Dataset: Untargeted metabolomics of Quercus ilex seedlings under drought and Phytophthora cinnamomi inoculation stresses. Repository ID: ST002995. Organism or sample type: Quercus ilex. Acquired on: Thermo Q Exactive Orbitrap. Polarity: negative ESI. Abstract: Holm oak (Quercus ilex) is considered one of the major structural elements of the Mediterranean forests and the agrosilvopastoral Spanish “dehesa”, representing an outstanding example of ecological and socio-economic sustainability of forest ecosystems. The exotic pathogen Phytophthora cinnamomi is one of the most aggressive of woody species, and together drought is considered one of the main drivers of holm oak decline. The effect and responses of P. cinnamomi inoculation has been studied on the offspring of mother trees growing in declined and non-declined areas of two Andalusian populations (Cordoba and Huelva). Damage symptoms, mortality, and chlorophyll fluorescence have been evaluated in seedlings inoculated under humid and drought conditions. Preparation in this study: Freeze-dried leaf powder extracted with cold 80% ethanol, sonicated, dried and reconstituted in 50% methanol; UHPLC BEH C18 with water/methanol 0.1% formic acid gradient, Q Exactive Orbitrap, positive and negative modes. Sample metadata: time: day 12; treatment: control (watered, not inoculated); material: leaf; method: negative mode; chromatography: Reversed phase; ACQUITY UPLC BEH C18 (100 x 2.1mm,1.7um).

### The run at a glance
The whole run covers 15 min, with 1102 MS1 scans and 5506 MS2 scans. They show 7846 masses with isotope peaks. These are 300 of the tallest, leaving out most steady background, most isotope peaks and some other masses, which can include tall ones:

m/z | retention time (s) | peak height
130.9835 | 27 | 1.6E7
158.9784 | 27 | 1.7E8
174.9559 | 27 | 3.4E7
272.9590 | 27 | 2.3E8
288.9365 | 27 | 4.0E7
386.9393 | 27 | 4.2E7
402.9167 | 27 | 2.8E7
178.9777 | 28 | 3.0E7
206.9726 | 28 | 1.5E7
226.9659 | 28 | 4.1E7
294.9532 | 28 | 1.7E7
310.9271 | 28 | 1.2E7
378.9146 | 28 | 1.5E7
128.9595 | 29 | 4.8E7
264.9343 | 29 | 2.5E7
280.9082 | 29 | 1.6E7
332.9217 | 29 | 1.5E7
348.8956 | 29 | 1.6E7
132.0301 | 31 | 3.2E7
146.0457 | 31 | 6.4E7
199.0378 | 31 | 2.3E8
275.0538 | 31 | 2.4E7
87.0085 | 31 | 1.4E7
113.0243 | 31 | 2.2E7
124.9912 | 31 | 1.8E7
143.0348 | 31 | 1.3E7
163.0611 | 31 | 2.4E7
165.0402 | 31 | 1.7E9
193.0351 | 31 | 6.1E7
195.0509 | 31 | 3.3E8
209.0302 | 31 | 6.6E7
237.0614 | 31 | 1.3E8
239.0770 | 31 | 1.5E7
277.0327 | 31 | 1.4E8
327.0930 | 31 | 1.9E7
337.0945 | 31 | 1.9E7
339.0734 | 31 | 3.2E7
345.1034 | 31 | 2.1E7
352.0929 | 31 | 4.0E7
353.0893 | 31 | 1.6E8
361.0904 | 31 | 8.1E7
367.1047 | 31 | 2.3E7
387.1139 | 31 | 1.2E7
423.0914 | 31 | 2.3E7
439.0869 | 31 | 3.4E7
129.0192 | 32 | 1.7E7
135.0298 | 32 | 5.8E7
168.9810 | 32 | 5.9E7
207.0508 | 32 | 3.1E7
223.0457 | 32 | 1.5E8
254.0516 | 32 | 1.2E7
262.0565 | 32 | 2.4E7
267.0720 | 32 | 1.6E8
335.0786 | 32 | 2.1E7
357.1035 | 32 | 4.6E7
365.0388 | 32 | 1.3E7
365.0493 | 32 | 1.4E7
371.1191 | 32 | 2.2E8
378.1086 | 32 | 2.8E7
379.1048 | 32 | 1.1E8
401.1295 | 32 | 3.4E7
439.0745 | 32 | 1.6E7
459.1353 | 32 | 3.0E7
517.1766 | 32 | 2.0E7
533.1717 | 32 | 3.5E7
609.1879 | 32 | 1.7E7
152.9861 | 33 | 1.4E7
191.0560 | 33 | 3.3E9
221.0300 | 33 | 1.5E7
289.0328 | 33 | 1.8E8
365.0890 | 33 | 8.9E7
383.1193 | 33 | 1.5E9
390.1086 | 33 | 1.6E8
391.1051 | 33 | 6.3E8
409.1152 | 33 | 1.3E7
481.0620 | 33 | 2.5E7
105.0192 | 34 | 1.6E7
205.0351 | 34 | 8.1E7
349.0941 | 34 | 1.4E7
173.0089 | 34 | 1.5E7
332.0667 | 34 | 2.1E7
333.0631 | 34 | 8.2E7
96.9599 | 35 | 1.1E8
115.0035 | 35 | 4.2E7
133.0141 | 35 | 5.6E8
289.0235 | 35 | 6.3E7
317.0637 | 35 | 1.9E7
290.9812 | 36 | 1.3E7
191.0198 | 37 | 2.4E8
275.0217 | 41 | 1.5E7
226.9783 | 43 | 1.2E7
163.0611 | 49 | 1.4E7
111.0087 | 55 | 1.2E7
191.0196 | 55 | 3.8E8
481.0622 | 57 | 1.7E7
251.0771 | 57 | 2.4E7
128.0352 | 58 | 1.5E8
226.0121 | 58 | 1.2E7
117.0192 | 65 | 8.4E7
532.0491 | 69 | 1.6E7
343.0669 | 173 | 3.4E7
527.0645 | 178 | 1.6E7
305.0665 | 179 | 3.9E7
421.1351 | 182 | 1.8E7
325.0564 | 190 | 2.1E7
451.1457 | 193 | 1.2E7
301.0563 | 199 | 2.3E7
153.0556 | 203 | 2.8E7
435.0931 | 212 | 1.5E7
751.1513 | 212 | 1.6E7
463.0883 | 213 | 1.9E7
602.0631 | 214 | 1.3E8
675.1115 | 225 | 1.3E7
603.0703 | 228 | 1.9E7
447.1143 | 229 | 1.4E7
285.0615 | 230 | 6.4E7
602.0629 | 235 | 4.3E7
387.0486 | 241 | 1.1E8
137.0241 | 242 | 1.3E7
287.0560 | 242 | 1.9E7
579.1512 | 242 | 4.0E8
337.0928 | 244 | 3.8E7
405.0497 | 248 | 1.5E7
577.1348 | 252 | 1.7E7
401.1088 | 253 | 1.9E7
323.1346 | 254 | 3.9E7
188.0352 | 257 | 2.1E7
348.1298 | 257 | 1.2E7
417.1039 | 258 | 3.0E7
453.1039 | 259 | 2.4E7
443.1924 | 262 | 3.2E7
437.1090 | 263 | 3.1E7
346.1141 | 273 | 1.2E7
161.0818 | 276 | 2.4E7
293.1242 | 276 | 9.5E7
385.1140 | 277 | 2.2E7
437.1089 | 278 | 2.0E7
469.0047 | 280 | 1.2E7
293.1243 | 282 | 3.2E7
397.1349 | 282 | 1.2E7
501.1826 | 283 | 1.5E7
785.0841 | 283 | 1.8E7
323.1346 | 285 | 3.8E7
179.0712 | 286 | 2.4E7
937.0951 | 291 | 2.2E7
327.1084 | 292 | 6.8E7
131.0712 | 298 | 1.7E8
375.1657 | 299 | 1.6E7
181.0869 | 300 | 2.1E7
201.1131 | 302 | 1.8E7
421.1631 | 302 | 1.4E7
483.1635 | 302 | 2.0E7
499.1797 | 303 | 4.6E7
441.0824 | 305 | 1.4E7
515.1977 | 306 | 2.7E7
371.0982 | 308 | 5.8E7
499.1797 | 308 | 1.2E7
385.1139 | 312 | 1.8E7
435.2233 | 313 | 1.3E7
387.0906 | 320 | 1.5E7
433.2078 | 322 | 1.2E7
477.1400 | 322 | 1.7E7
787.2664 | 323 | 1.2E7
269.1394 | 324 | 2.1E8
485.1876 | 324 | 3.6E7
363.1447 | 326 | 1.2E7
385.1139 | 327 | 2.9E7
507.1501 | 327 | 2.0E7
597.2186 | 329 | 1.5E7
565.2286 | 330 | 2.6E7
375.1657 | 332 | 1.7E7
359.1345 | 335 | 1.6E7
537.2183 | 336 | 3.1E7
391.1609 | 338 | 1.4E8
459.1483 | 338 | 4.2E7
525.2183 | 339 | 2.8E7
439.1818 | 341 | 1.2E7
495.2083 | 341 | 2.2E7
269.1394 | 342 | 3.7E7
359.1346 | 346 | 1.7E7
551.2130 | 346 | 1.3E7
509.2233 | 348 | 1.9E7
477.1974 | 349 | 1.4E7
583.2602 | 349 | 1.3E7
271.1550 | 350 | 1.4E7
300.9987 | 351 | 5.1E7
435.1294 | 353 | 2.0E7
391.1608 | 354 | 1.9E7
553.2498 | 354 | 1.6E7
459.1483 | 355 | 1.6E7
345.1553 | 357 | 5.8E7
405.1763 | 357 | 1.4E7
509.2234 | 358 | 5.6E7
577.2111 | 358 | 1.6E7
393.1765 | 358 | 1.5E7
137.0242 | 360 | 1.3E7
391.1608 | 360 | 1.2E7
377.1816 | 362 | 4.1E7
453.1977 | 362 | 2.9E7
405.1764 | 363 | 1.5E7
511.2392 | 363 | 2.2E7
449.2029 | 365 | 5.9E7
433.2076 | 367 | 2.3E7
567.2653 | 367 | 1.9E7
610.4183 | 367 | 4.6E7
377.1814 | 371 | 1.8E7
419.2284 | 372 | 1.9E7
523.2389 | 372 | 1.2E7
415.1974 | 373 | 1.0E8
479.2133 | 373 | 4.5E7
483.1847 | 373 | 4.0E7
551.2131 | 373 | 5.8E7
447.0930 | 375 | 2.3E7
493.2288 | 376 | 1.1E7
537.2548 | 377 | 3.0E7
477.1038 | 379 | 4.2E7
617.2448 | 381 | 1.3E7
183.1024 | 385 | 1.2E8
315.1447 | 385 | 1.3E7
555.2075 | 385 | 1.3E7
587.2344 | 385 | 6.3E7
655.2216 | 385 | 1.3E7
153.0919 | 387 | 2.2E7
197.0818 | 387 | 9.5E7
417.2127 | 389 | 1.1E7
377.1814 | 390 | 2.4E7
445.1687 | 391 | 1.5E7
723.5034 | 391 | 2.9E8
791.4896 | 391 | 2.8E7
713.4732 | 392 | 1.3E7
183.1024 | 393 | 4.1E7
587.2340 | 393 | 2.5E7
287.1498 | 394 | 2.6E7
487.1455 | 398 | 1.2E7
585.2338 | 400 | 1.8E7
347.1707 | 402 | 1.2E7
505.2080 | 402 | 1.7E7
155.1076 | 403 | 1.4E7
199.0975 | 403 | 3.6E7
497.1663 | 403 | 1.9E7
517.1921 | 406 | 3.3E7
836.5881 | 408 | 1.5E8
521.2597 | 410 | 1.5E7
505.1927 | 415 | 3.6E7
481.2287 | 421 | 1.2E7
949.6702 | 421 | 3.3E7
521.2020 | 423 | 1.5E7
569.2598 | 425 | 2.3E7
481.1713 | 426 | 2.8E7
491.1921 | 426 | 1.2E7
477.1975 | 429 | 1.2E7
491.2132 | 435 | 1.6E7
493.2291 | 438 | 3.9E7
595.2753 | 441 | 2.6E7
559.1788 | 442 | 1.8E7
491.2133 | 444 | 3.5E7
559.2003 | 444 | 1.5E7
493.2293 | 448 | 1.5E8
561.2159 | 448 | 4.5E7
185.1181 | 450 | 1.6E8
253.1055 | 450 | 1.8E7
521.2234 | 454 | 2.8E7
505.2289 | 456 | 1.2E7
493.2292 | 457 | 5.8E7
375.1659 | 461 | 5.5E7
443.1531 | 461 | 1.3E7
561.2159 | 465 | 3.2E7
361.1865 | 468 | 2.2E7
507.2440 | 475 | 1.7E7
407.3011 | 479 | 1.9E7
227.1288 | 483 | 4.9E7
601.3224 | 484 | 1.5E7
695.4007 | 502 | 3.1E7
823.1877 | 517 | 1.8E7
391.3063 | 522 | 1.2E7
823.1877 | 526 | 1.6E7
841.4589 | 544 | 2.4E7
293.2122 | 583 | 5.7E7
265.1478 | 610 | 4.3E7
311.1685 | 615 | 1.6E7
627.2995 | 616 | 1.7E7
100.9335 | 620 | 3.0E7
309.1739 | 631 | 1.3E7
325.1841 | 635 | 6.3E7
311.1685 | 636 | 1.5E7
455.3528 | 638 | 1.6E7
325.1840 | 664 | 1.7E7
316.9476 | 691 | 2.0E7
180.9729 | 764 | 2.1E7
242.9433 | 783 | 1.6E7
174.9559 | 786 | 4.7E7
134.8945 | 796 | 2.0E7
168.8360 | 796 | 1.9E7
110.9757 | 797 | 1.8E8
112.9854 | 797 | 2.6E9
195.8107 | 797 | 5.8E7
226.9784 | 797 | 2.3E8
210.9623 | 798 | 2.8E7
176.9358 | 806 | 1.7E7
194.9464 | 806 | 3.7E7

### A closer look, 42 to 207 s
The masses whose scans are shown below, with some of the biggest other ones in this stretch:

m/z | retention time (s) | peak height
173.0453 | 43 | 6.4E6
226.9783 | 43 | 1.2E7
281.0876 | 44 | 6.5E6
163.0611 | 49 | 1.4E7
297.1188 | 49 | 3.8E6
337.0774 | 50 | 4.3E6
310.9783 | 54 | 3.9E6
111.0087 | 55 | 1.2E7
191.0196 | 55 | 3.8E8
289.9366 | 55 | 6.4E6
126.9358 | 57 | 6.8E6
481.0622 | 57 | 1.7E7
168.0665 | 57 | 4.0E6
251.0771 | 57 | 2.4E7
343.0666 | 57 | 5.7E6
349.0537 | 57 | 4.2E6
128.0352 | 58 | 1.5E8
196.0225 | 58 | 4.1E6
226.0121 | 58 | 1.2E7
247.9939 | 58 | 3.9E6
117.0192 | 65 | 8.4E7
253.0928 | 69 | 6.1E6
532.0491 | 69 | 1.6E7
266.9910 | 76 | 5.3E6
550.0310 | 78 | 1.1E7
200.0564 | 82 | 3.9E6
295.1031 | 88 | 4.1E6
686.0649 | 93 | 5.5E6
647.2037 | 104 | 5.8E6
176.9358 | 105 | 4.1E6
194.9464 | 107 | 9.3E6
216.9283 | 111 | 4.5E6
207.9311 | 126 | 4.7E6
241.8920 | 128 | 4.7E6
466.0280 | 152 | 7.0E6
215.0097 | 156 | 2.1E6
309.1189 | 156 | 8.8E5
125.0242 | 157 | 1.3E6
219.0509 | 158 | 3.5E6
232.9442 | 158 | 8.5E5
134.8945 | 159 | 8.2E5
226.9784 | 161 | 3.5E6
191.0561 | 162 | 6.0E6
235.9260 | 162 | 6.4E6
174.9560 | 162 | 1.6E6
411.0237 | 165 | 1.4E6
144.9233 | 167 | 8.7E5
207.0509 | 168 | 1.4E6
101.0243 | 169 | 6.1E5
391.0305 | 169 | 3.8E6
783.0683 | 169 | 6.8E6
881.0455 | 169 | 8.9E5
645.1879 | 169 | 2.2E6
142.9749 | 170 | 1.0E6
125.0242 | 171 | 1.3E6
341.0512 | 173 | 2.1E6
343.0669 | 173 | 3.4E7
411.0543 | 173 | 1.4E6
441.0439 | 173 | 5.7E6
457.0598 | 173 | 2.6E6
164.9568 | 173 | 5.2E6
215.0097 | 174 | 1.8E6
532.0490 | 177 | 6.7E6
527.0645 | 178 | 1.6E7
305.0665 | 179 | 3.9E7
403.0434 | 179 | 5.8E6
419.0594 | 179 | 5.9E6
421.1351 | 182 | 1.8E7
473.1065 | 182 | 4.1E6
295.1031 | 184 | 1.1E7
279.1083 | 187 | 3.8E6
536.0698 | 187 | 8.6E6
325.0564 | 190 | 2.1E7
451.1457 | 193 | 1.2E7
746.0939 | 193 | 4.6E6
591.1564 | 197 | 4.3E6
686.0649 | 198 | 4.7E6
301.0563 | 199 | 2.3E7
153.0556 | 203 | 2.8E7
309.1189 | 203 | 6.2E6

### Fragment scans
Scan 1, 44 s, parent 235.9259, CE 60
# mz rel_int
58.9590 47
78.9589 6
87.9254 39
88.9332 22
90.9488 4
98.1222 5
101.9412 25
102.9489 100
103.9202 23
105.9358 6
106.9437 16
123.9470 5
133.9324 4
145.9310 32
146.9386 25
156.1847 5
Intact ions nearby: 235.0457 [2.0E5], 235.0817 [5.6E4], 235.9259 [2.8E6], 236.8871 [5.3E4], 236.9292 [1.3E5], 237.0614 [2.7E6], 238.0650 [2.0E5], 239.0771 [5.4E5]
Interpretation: Likely inorganic or metal-containing ion. (p = 0.80)

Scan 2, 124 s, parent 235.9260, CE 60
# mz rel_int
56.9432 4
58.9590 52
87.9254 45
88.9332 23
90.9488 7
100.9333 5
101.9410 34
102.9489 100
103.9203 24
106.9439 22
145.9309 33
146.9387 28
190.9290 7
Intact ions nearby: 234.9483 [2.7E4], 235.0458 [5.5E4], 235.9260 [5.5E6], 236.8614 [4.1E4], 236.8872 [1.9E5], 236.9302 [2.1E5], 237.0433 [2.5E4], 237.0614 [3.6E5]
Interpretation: Likely inorganic or metal-containing ion. (p = 0.80)

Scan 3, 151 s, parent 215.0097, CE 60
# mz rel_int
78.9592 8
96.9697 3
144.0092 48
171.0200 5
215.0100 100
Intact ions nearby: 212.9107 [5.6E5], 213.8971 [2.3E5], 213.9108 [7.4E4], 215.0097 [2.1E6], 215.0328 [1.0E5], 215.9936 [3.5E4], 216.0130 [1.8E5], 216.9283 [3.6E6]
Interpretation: Likely formula C10H4N2O4 ([M-H]-, ion C10H3N2O4-). (p = 0.99).
Candidates for C10H4N2O4 [M-H]-, with the chance of each: 0.49 pyrrolo[3,4-f]isoindole-1,3,5,7-tetrone, O=c1[nH]c(=O)c2cc3c(=O)[nH]c(=O)c3cc12 | 0.11 pyrrolo[3,4-e]isoindole-1,3,6,8-tetrone, O=c1[nH]c(=O)c2c1ccc1c(=O)[nH]c(=O)c12 | 0.04 3,5-diiminofuro[3,4-f][2]benzofuran-1,7-dione, N=c1oc(=O)c2cc3c(=O)oc(=N)c3cc12 | 0.36 something else

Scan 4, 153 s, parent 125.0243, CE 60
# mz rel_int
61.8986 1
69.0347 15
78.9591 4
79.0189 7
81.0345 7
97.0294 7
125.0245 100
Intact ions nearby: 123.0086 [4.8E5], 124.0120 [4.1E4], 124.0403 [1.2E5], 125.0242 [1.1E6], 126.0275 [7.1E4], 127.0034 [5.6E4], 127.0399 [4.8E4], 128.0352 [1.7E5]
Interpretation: Fragments: 97.0294 C5H5O2-, 81.0345 C5H5O-, 69.0347 C4H5O-. Ion formula C6H5O3-; adduct and structure open. (p = 1.00) Class: Phenols.

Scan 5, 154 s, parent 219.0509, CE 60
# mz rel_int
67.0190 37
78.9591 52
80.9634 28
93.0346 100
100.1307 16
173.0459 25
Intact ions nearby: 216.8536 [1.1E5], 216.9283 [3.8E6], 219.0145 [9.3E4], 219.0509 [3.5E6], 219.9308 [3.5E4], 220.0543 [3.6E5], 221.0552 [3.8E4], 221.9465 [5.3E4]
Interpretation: Ion formula C8H11O7-; adduct and structure open. (p = 0.99)

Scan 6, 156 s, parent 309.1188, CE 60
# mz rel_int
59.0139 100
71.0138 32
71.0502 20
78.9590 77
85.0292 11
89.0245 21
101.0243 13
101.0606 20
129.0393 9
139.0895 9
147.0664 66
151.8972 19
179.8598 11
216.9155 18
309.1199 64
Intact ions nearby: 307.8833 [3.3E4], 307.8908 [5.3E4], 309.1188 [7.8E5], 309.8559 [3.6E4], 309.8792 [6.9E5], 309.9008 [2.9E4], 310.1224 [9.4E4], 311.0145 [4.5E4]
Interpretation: Likely formula C12H22O9 ([M-H]-, ion C12H21O9-). (p = 0.97).
Candidates for C12H22O9 [M-H]-, with the chance of each: 0.16 OCC1OC(CC2OC(CO)C(O)C(O)C2O)C(O)C1O | 0.07 CC1OC(C)(OC2OC(CO)C(O)C(O)C2O)C(O)C1O | 0.77 something else

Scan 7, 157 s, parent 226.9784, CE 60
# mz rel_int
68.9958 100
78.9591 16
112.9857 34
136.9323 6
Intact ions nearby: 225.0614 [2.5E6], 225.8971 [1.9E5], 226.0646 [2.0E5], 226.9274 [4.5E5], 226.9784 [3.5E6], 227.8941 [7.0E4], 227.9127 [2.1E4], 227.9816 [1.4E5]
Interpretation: Ion formula C4HF6O4-; adduct and structure open. (p = 0.98)

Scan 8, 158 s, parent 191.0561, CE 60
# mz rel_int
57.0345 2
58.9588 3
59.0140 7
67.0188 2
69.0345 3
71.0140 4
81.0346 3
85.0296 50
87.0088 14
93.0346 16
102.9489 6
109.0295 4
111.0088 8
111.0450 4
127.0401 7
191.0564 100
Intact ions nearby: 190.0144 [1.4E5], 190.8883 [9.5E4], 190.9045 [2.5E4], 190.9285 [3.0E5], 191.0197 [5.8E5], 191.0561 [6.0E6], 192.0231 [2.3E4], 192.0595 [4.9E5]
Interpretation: Neutral formula C7H12O6 ([M-H]-); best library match Quinic acid, SMILES O=C(O)C1(O)CC(O)C(O)C(O)C1.

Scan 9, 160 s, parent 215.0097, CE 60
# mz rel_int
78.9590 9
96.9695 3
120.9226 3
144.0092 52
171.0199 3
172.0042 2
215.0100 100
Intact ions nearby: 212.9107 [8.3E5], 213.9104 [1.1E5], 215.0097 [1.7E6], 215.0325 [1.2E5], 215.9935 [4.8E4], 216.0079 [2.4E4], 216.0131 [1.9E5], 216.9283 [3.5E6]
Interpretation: Likely formula C10H4N2O4 ([M-H]-, ion C10H3N2O4-). (p = 0.99).
Candidates for C10H4N2O4 [M-H]-, with the chance of each: 0.49 pyrrolo[3,4-f]isoindole-1,3,5,7-tetrone, O=c1[nH]c(=O)c2cc3c(=O)[nH]c(=O)c3cc12 | 0.11 pyrrolo[3,4-e]isoindole-1,3,6,8-tetrone, O=c1[nH]c(=O)c2c1ccc1c(=O)[nH]c(=O)c12 | 0.04 3,5-diiminofuro[3,4-f][2]benzofuran-1,7-dione, N=c1oc(=O)c2cc3c(=O)oc(=N)c3cc12 | 0.36 something else

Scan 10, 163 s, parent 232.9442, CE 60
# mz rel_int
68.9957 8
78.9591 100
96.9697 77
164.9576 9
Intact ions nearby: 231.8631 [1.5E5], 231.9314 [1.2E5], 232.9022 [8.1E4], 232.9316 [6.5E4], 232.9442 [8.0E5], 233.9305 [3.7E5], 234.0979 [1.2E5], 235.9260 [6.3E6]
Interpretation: Likely inorganic or metal-containing ion. (p = 0.80)

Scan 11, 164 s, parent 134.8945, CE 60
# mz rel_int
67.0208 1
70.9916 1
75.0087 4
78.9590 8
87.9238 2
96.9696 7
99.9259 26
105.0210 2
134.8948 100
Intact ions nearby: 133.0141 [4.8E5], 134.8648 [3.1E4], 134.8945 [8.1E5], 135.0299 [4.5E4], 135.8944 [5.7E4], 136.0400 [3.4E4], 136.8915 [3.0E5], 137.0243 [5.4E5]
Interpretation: Likely inorganic or metal-containing ion. (p = 0.80)

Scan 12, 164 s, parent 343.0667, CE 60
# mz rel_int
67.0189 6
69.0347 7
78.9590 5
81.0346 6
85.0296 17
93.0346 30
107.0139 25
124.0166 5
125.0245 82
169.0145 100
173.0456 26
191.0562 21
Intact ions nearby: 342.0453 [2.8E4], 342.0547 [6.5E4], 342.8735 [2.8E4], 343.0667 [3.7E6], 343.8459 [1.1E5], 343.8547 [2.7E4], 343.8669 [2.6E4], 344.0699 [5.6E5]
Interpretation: Fragments: 173.0456 C7H9O5-, 169.0145 C7H5O5-, 125.0245 C6H5O3-, 93.0346 C6H5O-. Ion formula C14H15O10-; adduct and structure open. (p = 1.00) Class: Organooxygen compounds.

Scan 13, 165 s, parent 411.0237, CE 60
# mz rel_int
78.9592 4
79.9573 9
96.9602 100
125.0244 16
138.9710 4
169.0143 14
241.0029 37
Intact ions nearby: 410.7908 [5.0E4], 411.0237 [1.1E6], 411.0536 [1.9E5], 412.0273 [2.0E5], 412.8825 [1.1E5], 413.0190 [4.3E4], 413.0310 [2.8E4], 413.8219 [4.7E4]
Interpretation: Likely formula C13H16O13S ([M-H]-, ion C13H15O13S-). (p = 0.99).
Candidates for C13H16O13S [M-H]-, with the chance of each: 0.10 O=C(O)c1cc(O)c(OC2OC(COS(=O)(=O)O)C(O)C(O)C2O)c(O)c1 | 0.09 O=C(OC1OC(COS(=O)(=O)O)C(O)C(O)C1O)c1cc(O)c(O)c(O)c1 (in silico) | 0.04 O=C(O)c1cc(O)c(O)c(OC2OC(COS(=O)(=O)O)C(O)C(O)C2O)c1 (in silico) | 0.77 something else

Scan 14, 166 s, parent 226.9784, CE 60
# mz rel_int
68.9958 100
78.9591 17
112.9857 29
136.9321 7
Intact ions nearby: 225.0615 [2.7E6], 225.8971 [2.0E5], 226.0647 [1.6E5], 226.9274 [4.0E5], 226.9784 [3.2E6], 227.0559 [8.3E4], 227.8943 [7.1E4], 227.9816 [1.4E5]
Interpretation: Ion formula C4HF6O4-; adduct and structure open. (p = 0.98)

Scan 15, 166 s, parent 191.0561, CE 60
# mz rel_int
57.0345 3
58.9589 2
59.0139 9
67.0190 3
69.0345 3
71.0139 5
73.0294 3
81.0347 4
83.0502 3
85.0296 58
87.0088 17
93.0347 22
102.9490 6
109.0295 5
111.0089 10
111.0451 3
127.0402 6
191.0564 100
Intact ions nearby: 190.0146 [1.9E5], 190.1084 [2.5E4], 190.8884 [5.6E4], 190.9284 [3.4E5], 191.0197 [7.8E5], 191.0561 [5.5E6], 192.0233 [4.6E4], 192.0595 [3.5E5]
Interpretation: [M-H]-, C7H12O6, O=C(O)C1(O)CC(O)C(O)C(O)C1, Quinic acid [level 2] Isomers are not excluded.

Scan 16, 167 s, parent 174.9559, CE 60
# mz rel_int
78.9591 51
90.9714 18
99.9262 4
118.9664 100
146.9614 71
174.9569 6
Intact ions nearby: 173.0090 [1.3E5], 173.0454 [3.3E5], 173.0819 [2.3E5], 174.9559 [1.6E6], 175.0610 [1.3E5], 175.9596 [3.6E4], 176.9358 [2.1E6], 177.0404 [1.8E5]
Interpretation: Likely inorganic or metal-containing ion. (p = 0.80)

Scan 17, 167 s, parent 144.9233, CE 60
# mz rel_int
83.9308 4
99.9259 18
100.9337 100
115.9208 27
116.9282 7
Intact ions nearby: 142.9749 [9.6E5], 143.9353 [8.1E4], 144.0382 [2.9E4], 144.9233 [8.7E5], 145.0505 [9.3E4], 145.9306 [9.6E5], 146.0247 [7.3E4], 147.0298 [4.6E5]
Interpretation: Likely inorganic or metal-containing ion. (p = 0.80)

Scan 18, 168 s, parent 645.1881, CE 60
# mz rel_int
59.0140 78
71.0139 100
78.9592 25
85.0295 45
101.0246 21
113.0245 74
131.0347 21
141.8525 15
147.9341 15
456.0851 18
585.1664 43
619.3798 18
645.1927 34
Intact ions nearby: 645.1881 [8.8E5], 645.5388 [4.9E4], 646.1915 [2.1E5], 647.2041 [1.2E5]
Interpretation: Losses from the precursor: C2H4O2 to 585.1664. Fragment formulas: 113.0245 C5H5O3-, 85.0295 C4H5O2-, 71.0139 C3H3O2-, 59.0140 C2H3O2-. Best ion formula, uncertain: C24H37O20-. (p = 0.74)

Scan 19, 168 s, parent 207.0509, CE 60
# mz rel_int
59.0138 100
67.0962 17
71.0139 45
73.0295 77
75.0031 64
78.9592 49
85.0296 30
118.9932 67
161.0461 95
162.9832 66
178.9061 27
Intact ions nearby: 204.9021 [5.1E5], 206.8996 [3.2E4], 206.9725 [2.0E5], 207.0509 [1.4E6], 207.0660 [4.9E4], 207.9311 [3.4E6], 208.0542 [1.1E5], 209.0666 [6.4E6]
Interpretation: Peaks explained: 161.0461 C6H9O5-, 59.0138 C2H3O2-. Ion formula C7H11O7-; adduct and structure open. (p = 1.00)

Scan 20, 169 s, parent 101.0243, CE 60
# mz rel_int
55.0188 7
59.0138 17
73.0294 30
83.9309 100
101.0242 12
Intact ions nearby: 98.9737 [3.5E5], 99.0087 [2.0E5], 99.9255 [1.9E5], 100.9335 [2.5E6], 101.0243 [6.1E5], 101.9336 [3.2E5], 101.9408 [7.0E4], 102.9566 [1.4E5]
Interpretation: Ion formula C4H5O3-; adduct and structure open. The spectrum may be mixed.

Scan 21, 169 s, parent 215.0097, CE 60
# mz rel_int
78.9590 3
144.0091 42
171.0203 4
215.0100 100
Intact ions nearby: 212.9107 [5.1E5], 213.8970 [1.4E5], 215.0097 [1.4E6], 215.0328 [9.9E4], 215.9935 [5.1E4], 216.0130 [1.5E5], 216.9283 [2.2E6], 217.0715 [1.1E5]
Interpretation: Likely formula C10H4N2O4 ([M-H]-, ion C10H3N2O4-). (p = 0.98).
Candidates for C10H4N2O4 [M-H]-, with the chance of each: 0.49 pyrrolo[3,4-f]isoindole-1,3,5,7-tetrone, O=c1[nH]c(=O)c2cc3c(=O)[nH]c(=O)c3cc12 | 0.11 pyrrolo[3,4-e]isoindole-1,3,6,8-tetrone, O=c1[nH]c(=O)c2c1ccc1c(=O)[nH]c(=O)c12 | 0.04 3,5-diiminofuro[3,4-f][2]benzofuran-1,7-dione, N=c1oc(=O)c2cc3c(=O)oc(=N)c3cc12 | 0.36 something else

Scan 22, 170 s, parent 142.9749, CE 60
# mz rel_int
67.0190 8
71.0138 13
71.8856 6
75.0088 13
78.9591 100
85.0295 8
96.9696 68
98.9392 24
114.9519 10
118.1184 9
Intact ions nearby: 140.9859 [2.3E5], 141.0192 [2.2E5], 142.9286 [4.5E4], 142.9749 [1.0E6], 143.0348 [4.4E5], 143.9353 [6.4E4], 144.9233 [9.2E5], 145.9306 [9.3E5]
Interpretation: Losses from the precursor: CH2O2 to 96.9696, CH2O2 + H2O to 78.9591. Peaks explained: 96.9696 H2O4P-, 78.9591 O3P-. Best ion formula, uncertain: CH4O6P-. (p = 0.87)

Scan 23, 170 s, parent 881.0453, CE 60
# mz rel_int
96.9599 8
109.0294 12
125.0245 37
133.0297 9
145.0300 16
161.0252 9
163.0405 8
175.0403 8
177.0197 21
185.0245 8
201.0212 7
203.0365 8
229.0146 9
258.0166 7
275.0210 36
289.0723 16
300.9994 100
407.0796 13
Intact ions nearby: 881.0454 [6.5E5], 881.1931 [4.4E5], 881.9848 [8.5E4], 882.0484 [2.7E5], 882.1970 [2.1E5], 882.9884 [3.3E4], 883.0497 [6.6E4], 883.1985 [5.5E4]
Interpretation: Fragments with one fitting formula: 125.0245 C6H5O3-, 109.0294 C6H5O2-. No formula scored well. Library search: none.

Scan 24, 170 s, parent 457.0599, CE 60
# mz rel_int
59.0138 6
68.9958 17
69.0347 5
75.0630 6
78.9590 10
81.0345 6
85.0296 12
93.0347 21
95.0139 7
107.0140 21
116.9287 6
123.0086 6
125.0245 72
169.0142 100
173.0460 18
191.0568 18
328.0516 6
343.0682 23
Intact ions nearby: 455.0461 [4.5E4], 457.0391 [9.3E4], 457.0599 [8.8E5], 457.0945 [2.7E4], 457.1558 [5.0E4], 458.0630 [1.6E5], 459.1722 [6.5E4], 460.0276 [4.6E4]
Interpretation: Comes out with scan 12, and together they fit one molecule, C14H16O10, as [M-H]- there and [M+CF3COO]- here. So this ion is probably C16H16F3O12-.

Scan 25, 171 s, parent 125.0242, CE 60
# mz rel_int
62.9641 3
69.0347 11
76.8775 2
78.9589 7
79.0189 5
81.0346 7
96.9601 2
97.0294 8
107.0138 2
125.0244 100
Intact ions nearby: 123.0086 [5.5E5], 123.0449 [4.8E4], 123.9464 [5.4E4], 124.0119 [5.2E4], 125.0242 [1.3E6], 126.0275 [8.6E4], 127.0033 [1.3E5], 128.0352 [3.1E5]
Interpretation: Ion formula C6H5O3-; adduct and structure open. May be an in-source fragment. (p = 1.00)

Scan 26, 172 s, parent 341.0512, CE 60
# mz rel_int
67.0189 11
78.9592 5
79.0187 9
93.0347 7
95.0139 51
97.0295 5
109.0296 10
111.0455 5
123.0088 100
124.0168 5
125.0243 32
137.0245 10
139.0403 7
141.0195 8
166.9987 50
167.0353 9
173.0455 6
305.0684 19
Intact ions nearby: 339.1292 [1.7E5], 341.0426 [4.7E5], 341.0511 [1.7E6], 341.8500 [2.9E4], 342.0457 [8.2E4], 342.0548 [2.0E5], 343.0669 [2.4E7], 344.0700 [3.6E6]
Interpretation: Peaks explained: 125.0243 C6H5O3-, 95.0139 C5H3O2-, 67.0189 C4H3O-. Likely formula C14H14O10 ([M-H]-, ion C14H13O10-). (p = 0.78)

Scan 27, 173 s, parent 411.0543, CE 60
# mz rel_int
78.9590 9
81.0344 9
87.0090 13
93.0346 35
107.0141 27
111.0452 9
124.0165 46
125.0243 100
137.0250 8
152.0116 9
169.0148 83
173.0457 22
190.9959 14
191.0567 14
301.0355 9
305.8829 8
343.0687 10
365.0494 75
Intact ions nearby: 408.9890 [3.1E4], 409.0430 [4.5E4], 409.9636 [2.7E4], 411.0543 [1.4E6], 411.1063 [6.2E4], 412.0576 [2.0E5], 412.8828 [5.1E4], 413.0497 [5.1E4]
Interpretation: Appears at about the same time as scan 12, and the two masses fit one molecule, C14H16O10, as [M-H]- there and [M-H+HCOONa]- here. The ion is then C15H16NaO12-.

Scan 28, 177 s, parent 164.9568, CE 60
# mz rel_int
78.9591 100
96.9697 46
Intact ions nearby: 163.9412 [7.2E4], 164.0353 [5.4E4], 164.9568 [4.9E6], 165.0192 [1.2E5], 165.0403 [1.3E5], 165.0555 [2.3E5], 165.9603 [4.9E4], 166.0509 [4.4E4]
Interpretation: [M+Na-2H]- of CH5O6P; a weak lead is dihydroxymethyl dihydrogen phosphate, O=P(O)(O)OC(O)O or something close to it. Another ion of the same compound would help confirm this. (p = 0.50)

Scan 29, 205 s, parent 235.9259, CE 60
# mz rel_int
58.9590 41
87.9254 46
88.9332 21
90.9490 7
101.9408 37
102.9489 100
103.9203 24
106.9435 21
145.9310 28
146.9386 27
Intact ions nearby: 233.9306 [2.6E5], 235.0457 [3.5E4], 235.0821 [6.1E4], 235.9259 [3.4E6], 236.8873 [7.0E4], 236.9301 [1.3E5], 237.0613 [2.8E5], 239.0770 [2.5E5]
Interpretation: Likely inorganic or metal-containing ion. (p = 0.80)

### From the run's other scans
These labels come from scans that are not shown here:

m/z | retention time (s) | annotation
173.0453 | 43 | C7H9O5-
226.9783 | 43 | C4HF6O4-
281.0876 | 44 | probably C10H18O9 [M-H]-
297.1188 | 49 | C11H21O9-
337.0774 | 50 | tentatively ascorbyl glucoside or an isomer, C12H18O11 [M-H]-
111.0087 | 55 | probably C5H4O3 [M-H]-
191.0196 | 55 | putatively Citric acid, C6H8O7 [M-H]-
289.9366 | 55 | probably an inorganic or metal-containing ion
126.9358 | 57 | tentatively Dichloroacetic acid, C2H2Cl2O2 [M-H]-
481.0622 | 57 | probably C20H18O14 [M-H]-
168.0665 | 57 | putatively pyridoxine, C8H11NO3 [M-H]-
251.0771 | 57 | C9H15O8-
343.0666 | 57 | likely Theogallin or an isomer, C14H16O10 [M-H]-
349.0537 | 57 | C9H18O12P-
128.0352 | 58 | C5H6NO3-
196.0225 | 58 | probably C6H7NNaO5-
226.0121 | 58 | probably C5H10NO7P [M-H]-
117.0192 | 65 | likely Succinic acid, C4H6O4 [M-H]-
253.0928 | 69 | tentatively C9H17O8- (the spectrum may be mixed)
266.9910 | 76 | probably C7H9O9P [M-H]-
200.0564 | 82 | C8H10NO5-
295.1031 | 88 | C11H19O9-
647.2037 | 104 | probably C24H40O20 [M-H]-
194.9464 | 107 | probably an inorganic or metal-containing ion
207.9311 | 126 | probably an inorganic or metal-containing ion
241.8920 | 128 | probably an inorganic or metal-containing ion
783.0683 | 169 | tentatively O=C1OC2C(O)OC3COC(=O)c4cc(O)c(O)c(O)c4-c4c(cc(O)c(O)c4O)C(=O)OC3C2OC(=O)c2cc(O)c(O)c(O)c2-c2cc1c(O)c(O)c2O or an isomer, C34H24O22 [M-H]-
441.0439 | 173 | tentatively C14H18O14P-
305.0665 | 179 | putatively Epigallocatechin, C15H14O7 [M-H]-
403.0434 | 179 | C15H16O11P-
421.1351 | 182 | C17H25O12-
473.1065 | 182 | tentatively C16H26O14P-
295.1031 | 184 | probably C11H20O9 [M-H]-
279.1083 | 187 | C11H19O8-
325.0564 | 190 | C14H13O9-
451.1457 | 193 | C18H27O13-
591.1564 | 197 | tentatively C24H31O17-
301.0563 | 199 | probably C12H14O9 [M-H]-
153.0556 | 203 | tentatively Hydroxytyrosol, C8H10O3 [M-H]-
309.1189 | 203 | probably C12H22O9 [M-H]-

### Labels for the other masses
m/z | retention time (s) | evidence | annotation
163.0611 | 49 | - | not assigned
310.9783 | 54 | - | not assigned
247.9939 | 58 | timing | probably [M+Na-2H]- of the molecule that gives 226.0121 (C5H10NO7P)
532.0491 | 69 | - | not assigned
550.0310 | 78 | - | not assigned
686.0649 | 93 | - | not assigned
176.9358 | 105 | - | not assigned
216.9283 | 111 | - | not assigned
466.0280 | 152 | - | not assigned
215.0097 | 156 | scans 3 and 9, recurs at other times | probably C10H4N2O4 [M-H]- (perhaps background, or a peak's tail)
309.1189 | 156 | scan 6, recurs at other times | probably C12H22O9 [M-H]- (perhaps background, or a peak's tail)
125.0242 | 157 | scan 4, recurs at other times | C6H5O3- (perhaps background, or a peak's tail)
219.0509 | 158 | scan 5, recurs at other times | C8H11O7- (perhaps background, or a peak's tail)
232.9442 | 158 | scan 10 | probably an inorganic or metal-containing ion
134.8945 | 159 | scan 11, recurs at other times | probably an inorganic or metal-containing ion (perhaps background, or a peak's tail)
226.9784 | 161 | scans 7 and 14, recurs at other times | C4HF6O4- (perhaps background, or a peak's tail)
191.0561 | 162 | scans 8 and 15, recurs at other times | putatively Quinic acid, C7H12O6 [M-H]- (perhaps background, or a peak's tail)
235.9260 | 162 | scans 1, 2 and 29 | probably an inorganic or metal-containing ion
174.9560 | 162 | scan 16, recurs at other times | probably an inorganic or metal-containing ion (perhaps background, or a peak's tail)
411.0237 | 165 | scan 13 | probably C13H16O13S [M-H]-
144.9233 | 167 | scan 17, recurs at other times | probably an inorganic or metal-containing ion (perhaps background, or a peak's tail)
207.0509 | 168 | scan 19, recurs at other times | C7H11O7- (perhaps background, or a peak's tail)
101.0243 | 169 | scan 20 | probably C4H5O3- (the spectrum may be mixed)
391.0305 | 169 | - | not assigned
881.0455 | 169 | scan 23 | not assigned
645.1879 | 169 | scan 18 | tentatively C24H37O20-
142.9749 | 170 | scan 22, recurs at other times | tentatively CH4O6P- (perhaps background, or a peak's tail)
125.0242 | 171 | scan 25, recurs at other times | C6H5O3- (perhaps background, or a peak's tail)
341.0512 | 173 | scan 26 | probably C14H14O10 [M-H]-
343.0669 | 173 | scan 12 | C14H15O10-, which with 411.0543 and 457.0598 fits [M-H]- of C14H16O10
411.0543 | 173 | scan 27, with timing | probably [M-H+HCOONa]- of the molecule that gives 343.0669 (C14H16O10)
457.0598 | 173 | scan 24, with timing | probably [M+CF3COO]- of the molecule that gives 343.0669 (C14H16O10)
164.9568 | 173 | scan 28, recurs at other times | tentatively dihydroxymethyl dihydrogen phosphate or an isomer, CH5O6P [M+Na-2H]- (perhaps background, or a peak's tail)
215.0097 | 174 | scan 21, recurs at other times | probably C10H4N2O4 [M-H]- (perhaps background, or a peak's tail)
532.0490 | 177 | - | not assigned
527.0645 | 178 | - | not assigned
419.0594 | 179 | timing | probably [M+CF3COO]- of the molecule that gives 305.0665 (putatively Epigallocatechin)
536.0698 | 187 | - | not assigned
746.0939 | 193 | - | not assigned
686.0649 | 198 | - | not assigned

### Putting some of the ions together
- At 58 s, 2 masses probably come from one molecule, C5H10NO7P: 226.0121 [M-H]- and 247.9939 [M+Na-2H]-.
- At 173 s, 3 masses probably come from one molecule, C14H16O10: 343.0669 [M-H]-, 411.0543 [M-H+HCOONa]- and 457.0598 [M+CF3COO]-.
- At 179 s, 2 masses probably come from one molecule, putatively Epigallocatechin (C15H14O7): 305.0665 [M-H]- and 419.0594 [M+CF3COO]-.